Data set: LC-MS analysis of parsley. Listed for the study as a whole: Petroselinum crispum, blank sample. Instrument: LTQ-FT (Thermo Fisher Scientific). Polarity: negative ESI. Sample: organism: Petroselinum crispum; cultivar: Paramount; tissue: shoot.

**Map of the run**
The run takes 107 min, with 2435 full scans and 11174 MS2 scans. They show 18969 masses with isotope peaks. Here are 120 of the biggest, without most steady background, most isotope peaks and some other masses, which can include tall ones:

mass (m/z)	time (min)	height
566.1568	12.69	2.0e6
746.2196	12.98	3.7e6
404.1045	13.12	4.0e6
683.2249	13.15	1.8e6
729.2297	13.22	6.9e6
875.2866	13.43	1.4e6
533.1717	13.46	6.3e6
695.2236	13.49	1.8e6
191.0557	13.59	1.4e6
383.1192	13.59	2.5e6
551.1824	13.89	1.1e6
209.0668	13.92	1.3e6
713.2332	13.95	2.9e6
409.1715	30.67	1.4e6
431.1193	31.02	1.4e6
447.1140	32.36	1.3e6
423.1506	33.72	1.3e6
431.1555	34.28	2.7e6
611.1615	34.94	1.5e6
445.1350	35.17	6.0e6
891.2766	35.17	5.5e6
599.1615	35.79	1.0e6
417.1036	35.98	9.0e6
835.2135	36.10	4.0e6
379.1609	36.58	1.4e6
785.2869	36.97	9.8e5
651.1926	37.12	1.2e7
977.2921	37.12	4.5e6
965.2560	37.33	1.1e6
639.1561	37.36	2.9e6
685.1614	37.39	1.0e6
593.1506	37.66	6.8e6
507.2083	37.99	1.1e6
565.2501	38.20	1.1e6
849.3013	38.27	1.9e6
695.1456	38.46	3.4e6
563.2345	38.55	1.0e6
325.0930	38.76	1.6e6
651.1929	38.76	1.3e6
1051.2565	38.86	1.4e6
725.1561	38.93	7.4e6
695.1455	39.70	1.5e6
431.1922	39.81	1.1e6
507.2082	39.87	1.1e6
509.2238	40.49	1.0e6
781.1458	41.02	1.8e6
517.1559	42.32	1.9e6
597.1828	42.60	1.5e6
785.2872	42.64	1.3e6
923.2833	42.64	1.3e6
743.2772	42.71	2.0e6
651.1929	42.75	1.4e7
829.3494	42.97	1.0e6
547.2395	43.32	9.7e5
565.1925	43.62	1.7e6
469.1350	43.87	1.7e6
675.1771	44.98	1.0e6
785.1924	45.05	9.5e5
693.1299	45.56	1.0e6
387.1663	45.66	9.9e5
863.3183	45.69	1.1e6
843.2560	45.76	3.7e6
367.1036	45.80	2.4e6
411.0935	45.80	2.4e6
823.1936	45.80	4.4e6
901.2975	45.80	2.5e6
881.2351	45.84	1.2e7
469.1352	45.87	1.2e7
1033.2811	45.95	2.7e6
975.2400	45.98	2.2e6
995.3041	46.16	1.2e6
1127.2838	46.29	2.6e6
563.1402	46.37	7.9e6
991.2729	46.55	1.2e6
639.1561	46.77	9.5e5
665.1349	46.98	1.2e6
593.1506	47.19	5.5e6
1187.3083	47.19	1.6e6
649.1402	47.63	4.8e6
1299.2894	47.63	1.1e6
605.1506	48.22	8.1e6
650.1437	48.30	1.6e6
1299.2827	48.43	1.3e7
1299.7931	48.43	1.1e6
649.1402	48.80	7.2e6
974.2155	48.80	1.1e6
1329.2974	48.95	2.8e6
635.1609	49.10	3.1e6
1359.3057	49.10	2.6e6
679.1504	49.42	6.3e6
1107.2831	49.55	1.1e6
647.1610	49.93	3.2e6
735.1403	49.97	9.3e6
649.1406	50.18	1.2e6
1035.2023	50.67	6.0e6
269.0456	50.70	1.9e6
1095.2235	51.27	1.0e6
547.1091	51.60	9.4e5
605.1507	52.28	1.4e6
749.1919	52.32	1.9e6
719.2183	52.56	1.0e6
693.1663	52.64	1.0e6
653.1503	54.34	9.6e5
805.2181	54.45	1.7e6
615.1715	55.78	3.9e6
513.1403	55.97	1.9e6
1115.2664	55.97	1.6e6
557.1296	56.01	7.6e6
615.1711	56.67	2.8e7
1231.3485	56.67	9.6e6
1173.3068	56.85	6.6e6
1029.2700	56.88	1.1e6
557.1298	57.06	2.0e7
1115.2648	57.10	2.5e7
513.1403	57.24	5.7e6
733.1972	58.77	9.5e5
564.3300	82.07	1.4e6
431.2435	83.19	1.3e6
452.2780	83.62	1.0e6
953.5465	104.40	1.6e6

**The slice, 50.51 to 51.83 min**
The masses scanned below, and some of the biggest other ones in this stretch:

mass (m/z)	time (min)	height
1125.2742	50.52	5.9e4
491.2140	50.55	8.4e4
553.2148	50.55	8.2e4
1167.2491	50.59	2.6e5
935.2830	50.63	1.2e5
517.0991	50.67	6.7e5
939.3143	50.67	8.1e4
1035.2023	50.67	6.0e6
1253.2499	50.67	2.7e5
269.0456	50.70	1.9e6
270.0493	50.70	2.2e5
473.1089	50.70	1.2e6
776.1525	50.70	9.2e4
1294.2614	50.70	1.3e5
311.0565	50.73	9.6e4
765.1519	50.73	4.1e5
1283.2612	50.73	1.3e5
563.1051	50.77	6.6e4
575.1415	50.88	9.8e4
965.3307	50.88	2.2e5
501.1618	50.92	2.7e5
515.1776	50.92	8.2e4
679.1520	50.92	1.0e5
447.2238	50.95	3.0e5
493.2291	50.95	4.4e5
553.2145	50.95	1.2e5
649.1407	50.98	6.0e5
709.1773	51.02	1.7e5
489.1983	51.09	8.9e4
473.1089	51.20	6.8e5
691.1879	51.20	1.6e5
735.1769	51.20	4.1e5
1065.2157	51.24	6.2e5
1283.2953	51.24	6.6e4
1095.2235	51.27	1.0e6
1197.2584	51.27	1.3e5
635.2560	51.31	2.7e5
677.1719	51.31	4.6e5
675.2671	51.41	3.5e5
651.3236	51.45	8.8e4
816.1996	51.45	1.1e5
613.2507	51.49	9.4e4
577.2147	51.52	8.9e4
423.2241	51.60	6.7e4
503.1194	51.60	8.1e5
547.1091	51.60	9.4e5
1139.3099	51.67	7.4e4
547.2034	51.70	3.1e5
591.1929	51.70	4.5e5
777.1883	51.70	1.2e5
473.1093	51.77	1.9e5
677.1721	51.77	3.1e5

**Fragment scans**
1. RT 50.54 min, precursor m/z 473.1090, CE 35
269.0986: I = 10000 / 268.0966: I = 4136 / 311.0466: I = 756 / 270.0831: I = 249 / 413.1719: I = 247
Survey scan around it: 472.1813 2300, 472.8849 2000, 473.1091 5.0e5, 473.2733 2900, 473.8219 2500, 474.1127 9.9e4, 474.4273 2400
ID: Ion formula C23H21O11-; adduct and structure open. This scan alone may not settle the call.

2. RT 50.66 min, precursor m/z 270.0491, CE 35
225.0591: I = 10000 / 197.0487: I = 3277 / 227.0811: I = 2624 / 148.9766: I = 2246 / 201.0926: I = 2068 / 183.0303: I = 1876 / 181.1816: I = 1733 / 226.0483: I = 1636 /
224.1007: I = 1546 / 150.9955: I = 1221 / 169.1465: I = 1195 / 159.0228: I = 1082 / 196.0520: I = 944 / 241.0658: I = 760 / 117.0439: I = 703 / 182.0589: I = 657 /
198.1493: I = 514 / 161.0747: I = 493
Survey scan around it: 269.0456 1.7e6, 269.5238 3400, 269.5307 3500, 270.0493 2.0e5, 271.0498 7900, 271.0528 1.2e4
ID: Tentative composition C15H9O5-. The selected precursor is its M+1 isotope peak.

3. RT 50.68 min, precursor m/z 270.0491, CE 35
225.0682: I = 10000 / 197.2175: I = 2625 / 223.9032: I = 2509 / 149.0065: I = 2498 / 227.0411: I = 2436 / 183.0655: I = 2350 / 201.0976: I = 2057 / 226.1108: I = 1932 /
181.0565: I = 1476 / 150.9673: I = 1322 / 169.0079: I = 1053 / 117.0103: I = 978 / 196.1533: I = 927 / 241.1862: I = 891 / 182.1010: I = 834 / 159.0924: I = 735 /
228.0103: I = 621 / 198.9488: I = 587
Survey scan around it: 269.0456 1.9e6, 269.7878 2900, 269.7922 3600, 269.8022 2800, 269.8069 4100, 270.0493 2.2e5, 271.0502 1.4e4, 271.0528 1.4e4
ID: Tentative composition C15H9O5-. The selected precursor is its M+1 isotope peak.

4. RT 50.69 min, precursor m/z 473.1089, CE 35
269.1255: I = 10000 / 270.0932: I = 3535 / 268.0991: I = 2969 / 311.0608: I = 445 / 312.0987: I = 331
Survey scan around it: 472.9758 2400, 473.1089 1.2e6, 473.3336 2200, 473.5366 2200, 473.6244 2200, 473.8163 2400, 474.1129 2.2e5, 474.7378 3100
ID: Ion formula C23H21O11-; adduct and structure open. This scan alone may not settle the call. Some main peaks are unassigned, so the spectrum may be mixed.

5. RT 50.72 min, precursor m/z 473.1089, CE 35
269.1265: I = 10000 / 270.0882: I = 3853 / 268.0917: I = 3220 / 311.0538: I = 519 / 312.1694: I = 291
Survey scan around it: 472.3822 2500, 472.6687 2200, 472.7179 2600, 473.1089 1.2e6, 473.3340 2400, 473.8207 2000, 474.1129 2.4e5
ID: Ion formula C23H21O11-; adduct and structure open. This scan alone may not settle the call. Some main peaks are unassigned, so the spectrum may be mixed.

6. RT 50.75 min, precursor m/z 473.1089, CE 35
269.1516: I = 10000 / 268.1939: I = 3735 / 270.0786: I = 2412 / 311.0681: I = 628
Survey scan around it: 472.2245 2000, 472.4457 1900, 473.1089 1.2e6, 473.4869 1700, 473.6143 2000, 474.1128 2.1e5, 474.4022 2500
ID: Ion formula C23H21O11-; adduct and structure open. This scan alone may not settle the call. Some main peaks are unassigned, so the spectrum may be mixed.

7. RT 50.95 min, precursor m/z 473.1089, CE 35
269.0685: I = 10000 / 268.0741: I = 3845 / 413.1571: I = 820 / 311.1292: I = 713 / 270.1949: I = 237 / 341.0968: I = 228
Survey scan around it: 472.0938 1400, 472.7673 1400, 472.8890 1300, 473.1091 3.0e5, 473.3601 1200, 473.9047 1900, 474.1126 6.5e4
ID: Ion formula C23H21O11-; adduct and structure open. This scan alone may not settle the call.

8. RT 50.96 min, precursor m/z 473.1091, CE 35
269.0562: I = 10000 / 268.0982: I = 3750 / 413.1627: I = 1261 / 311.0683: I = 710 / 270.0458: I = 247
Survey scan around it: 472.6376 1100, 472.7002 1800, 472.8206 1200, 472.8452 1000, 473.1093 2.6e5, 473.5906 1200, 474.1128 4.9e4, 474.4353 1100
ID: Ion formula C23H21O11-; adduct and structure open. This scan alone may not settle the call. Some main peaks are unassigned, so the spectrum may be mixed.

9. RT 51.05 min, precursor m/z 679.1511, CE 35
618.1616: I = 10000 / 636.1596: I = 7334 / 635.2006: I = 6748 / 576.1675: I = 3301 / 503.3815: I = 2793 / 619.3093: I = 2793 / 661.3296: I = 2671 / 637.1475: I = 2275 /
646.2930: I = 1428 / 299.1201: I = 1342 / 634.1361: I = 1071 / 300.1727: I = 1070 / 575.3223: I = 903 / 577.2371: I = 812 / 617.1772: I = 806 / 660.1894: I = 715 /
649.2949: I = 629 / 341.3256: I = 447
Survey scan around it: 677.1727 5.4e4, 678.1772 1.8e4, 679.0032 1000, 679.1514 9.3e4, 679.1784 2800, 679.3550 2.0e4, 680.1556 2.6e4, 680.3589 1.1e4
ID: Tentative composition C30H31O18-. Some main peaks are unassigned, so the spectrum may be mixed.

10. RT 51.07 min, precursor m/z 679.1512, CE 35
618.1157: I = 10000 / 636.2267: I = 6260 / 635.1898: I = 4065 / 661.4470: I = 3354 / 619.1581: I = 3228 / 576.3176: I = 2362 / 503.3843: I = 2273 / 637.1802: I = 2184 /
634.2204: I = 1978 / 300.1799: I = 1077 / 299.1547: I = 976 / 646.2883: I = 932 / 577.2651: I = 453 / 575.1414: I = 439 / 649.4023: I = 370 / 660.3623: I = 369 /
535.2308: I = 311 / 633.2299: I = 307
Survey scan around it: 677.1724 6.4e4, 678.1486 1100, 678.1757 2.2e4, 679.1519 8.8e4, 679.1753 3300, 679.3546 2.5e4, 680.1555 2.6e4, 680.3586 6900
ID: Tentative composition C30H31O18-. This scan alone may not settle the call. Some main peaks are unassigned, so the spectrum may be mixed.

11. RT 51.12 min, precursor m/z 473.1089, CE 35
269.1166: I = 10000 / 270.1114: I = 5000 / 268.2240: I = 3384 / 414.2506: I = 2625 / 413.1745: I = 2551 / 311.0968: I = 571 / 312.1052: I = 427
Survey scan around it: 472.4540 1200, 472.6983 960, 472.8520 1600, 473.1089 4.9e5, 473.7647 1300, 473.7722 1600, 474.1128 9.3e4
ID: Ion formula C23H21O11-; adduct and structure open. This scan alone may not settle the call.

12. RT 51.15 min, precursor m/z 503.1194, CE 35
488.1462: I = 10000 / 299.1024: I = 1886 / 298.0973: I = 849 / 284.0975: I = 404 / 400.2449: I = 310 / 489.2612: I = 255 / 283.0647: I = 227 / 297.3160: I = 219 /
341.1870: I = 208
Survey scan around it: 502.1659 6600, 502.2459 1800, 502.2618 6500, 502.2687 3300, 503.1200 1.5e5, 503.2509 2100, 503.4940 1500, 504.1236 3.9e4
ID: Ion formula C24H23O12-; adduct and structure open. This scan alone may not settle the call. Some main peaks are unassigned, so the spectrum may be mixed.

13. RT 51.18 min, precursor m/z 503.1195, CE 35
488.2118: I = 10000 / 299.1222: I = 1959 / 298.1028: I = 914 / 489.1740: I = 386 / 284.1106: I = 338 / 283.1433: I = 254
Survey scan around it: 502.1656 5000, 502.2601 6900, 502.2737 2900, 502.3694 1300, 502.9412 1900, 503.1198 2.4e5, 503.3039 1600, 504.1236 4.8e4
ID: Ion formula C24H23O12-; adduct and structure open. This scan alone may not settle the call. Some main peaks are unassigned, so the spectrum may be mixed.

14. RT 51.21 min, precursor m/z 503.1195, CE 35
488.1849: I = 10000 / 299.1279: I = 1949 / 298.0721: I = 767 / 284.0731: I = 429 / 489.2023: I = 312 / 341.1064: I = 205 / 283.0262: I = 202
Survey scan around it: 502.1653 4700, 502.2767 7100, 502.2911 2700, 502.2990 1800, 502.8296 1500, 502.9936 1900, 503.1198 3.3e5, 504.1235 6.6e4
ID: Ion formula C24H23O12-; adduct and structure open. This scan alone may not settle the call. Some main peaks are unassigned, so the spectrum may be mixed.

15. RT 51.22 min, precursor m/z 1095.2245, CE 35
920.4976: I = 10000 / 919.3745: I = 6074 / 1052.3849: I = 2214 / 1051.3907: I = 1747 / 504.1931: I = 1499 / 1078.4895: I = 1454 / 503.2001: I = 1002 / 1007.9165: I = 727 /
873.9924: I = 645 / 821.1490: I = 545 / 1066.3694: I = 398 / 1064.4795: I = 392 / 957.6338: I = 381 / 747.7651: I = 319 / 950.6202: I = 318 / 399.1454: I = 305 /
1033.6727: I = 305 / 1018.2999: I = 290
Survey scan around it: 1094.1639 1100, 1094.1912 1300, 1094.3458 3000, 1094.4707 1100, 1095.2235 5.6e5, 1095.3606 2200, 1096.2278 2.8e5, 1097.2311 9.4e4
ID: Tentative composition C50H47O28-. Some main peaks are unassigned, so the spectrum may be mixed.

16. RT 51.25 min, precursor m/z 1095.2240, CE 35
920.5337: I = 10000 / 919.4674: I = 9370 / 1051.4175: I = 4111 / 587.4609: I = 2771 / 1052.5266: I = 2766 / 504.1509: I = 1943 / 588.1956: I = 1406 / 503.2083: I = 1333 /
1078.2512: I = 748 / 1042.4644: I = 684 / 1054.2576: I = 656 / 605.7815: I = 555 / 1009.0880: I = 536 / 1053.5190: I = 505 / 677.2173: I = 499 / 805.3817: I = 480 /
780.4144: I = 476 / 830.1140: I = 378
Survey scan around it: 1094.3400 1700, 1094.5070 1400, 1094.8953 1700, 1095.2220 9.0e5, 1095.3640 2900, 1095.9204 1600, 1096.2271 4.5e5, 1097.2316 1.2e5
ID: Tentative composition C50H47O28-. Some main peaks are unassigned, so the spectrum may be mixed.

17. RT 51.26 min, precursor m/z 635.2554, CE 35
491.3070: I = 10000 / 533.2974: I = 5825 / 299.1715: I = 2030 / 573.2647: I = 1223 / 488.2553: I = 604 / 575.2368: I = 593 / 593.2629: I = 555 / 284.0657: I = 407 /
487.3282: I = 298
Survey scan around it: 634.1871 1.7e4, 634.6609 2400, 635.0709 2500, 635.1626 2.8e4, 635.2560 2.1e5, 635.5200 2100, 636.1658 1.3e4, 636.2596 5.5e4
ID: Tentative formulas, best first: C23H48N4O10PS2-, score 0.22. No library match.

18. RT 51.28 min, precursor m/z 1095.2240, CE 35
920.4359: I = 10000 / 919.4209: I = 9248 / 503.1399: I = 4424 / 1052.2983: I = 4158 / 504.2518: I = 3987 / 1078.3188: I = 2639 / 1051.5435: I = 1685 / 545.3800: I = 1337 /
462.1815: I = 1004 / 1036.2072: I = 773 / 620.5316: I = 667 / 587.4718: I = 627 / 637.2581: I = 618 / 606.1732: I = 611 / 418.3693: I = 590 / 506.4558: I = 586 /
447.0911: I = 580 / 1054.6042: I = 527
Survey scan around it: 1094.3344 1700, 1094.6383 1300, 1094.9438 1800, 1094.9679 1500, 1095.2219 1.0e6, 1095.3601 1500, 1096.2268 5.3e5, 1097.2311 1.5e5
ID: Tentative composition C50H47O28-. Some main peaks are unassigned, so the spectrum may be mixed.

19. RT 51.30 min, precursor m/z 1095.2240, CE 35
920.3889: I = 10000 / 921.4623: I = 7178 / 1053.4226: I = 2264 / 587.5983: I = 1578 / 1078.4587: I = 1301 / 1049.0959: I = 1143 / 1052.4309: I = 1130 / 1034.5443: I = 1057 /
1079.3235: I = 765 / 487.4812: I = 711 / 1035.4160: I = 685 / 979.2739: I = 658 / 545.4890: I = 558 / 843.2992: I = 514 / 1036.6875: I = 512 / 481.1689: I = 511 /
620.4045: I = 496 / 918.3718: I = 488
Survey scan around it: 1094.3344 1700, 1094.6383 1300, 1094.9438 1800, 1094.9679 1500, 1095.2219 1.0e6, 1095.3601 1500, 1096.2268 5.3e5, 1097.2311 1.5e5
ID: Tentative composition C50H47O28-. Some main peaks are unassigned, so the spectrum may be mixed.

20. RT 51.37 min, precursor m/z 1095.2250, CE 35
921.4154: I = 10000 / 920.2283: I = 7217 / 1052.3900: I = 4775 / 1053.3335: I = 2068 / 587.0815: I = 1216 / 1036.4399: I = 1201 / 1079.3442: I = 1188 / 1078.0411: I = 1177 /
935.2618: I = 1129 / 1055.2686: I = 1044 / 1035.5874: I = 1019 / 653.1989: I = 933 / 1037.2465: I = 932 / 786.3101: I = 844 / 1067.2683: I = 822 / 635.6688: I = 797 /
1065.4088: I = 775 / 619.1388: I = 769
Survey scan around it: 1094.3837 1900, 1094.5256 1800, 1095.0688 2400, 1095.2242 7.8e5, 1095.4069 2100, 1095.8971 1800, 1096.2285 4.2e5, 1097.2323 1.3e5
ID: Tentative composition C50H47O28-. Some main peaks are unassigned, so the spectrum may be mixed.

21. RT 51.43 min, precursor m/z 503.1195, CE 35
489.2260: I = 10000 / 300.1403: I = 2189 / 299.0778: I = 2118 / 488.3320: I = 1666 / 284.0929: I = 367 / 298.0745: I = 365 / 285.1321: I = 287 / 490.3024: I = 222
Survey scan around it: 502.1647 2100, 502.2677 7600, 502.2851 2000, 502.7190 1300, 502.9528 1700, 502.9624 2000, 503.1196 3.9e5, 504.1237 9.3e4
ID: Ion formula C24H23O12-; adduct and structure open. This scan alone may not settle the call. Some main peaks are unassigned, so the spectrum may be mixed.

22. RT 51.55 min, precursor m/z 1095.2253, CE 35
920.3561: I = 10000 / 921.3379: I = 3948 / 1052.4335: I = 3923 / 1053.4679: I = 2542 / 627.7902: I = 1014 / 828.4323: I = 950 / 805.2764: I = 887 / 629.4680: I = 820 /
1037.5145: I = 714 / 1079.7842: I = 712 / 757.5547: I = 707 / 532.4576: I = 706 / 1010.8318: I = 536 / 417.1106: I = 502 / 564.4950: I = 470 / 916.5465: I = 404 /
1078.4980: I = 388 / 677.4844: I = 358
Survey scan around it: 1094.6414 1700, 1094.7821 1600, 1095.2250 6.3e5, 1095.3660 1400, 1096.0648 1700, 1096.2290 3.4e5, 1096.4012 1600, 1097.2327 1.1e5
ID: Tentative composition C50H47O28-. Some main peaks are unassigned, so the spectrum may be mixed.

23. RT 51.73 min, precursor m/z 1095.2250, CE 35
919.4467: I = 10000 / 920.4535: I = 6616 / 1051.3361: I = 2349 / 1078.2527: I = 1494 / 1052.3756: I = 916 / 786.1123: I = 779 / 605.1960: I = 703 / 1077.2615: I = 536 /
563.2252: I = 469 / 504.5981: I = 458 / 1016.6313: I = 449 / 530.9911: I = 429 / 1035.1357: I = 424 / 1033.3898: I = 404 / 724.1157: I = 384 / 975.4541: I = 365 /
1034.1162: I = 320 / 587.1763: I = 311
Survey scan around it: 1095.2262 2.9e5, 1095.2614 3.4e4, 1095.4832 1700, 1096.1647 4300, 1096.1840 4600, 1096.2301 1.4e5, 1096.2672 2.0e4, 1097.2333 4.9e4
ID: Tentative composition C50H47O28-. Some main peaks are unassigned, so the spectrum may be mixed.

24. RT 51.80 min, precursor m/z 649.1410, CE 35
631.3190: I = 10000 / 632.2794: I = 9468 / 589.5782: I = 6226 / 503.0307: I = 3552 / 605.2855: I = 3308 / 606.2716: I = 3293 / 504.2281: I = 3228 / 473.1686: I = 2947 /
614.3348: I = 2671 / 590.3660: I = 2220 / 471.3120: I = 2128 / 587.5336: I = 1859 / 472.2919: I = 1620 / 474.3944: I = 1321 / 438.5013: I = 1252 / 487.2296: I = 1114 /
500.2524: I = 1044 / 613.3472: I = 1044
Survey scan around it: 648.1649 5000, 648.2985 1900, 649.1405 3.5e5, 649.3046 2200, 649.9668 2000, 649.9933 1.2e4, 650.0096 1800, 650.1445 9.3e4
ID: Tentative composition C29H29O17-. Some main peaks are unassigned, so the spectrum may be mixed.

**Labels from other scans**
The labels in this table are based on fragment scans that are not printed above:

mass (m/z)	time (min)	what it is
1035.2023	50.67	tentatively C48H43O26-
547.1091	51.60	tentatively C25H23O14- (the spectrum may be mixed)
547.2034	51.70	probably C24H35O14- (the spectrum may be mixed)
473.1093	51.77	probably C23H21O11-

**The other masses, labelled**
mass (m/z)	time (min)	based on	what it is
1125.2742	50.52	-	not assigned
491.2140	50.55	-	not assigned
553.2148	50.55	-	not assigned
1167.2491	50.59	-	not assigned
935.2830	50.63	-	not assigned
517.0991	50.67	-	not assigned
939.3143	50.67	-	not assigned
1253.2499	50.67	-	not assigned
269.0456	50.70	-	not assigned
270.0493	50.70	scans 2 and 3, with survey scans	probably an isotope peak of 269.0456
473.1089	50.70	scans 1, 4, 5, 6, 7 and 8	probably C23H21O11-
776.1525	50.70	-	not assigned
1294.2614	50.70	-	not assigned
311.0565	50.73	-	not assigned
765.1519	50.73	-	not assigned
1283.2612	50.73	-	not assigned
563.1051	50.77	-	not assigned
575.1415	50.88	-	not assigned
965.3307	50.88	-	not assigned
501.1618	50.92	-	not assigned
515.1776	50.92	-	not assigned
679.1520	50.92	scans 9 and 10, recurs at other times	tentatively C30H31O18- (the spectrum may be mixed) (perhaps background, or a peak's tail)
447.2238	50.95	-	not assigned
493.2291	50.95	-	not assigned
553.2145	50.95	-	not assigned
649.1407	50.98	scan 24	tentatively C29H29O17- (the spectrum may be mixed)
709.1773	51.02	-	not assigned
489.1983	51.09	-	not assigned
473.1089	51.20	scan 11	probably C23H21O11-
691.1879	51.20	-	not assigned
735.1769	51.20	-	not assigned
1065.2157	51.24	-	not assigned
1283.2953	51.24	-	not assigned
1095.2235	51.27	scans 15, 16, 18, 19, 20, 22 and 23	tentatively C50H47O28- (the spectrum may be mixed)
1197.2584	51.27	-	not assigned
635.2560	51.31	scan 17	not assigned
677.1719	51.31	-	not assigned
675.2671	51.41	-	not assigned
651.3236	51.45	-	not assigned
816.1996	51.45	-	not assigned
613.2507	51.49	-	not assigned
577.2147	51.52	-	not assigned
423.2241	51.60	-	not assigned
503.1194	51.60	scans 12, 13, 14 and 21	probably C24H23O12- (the spectrum may be mixed)
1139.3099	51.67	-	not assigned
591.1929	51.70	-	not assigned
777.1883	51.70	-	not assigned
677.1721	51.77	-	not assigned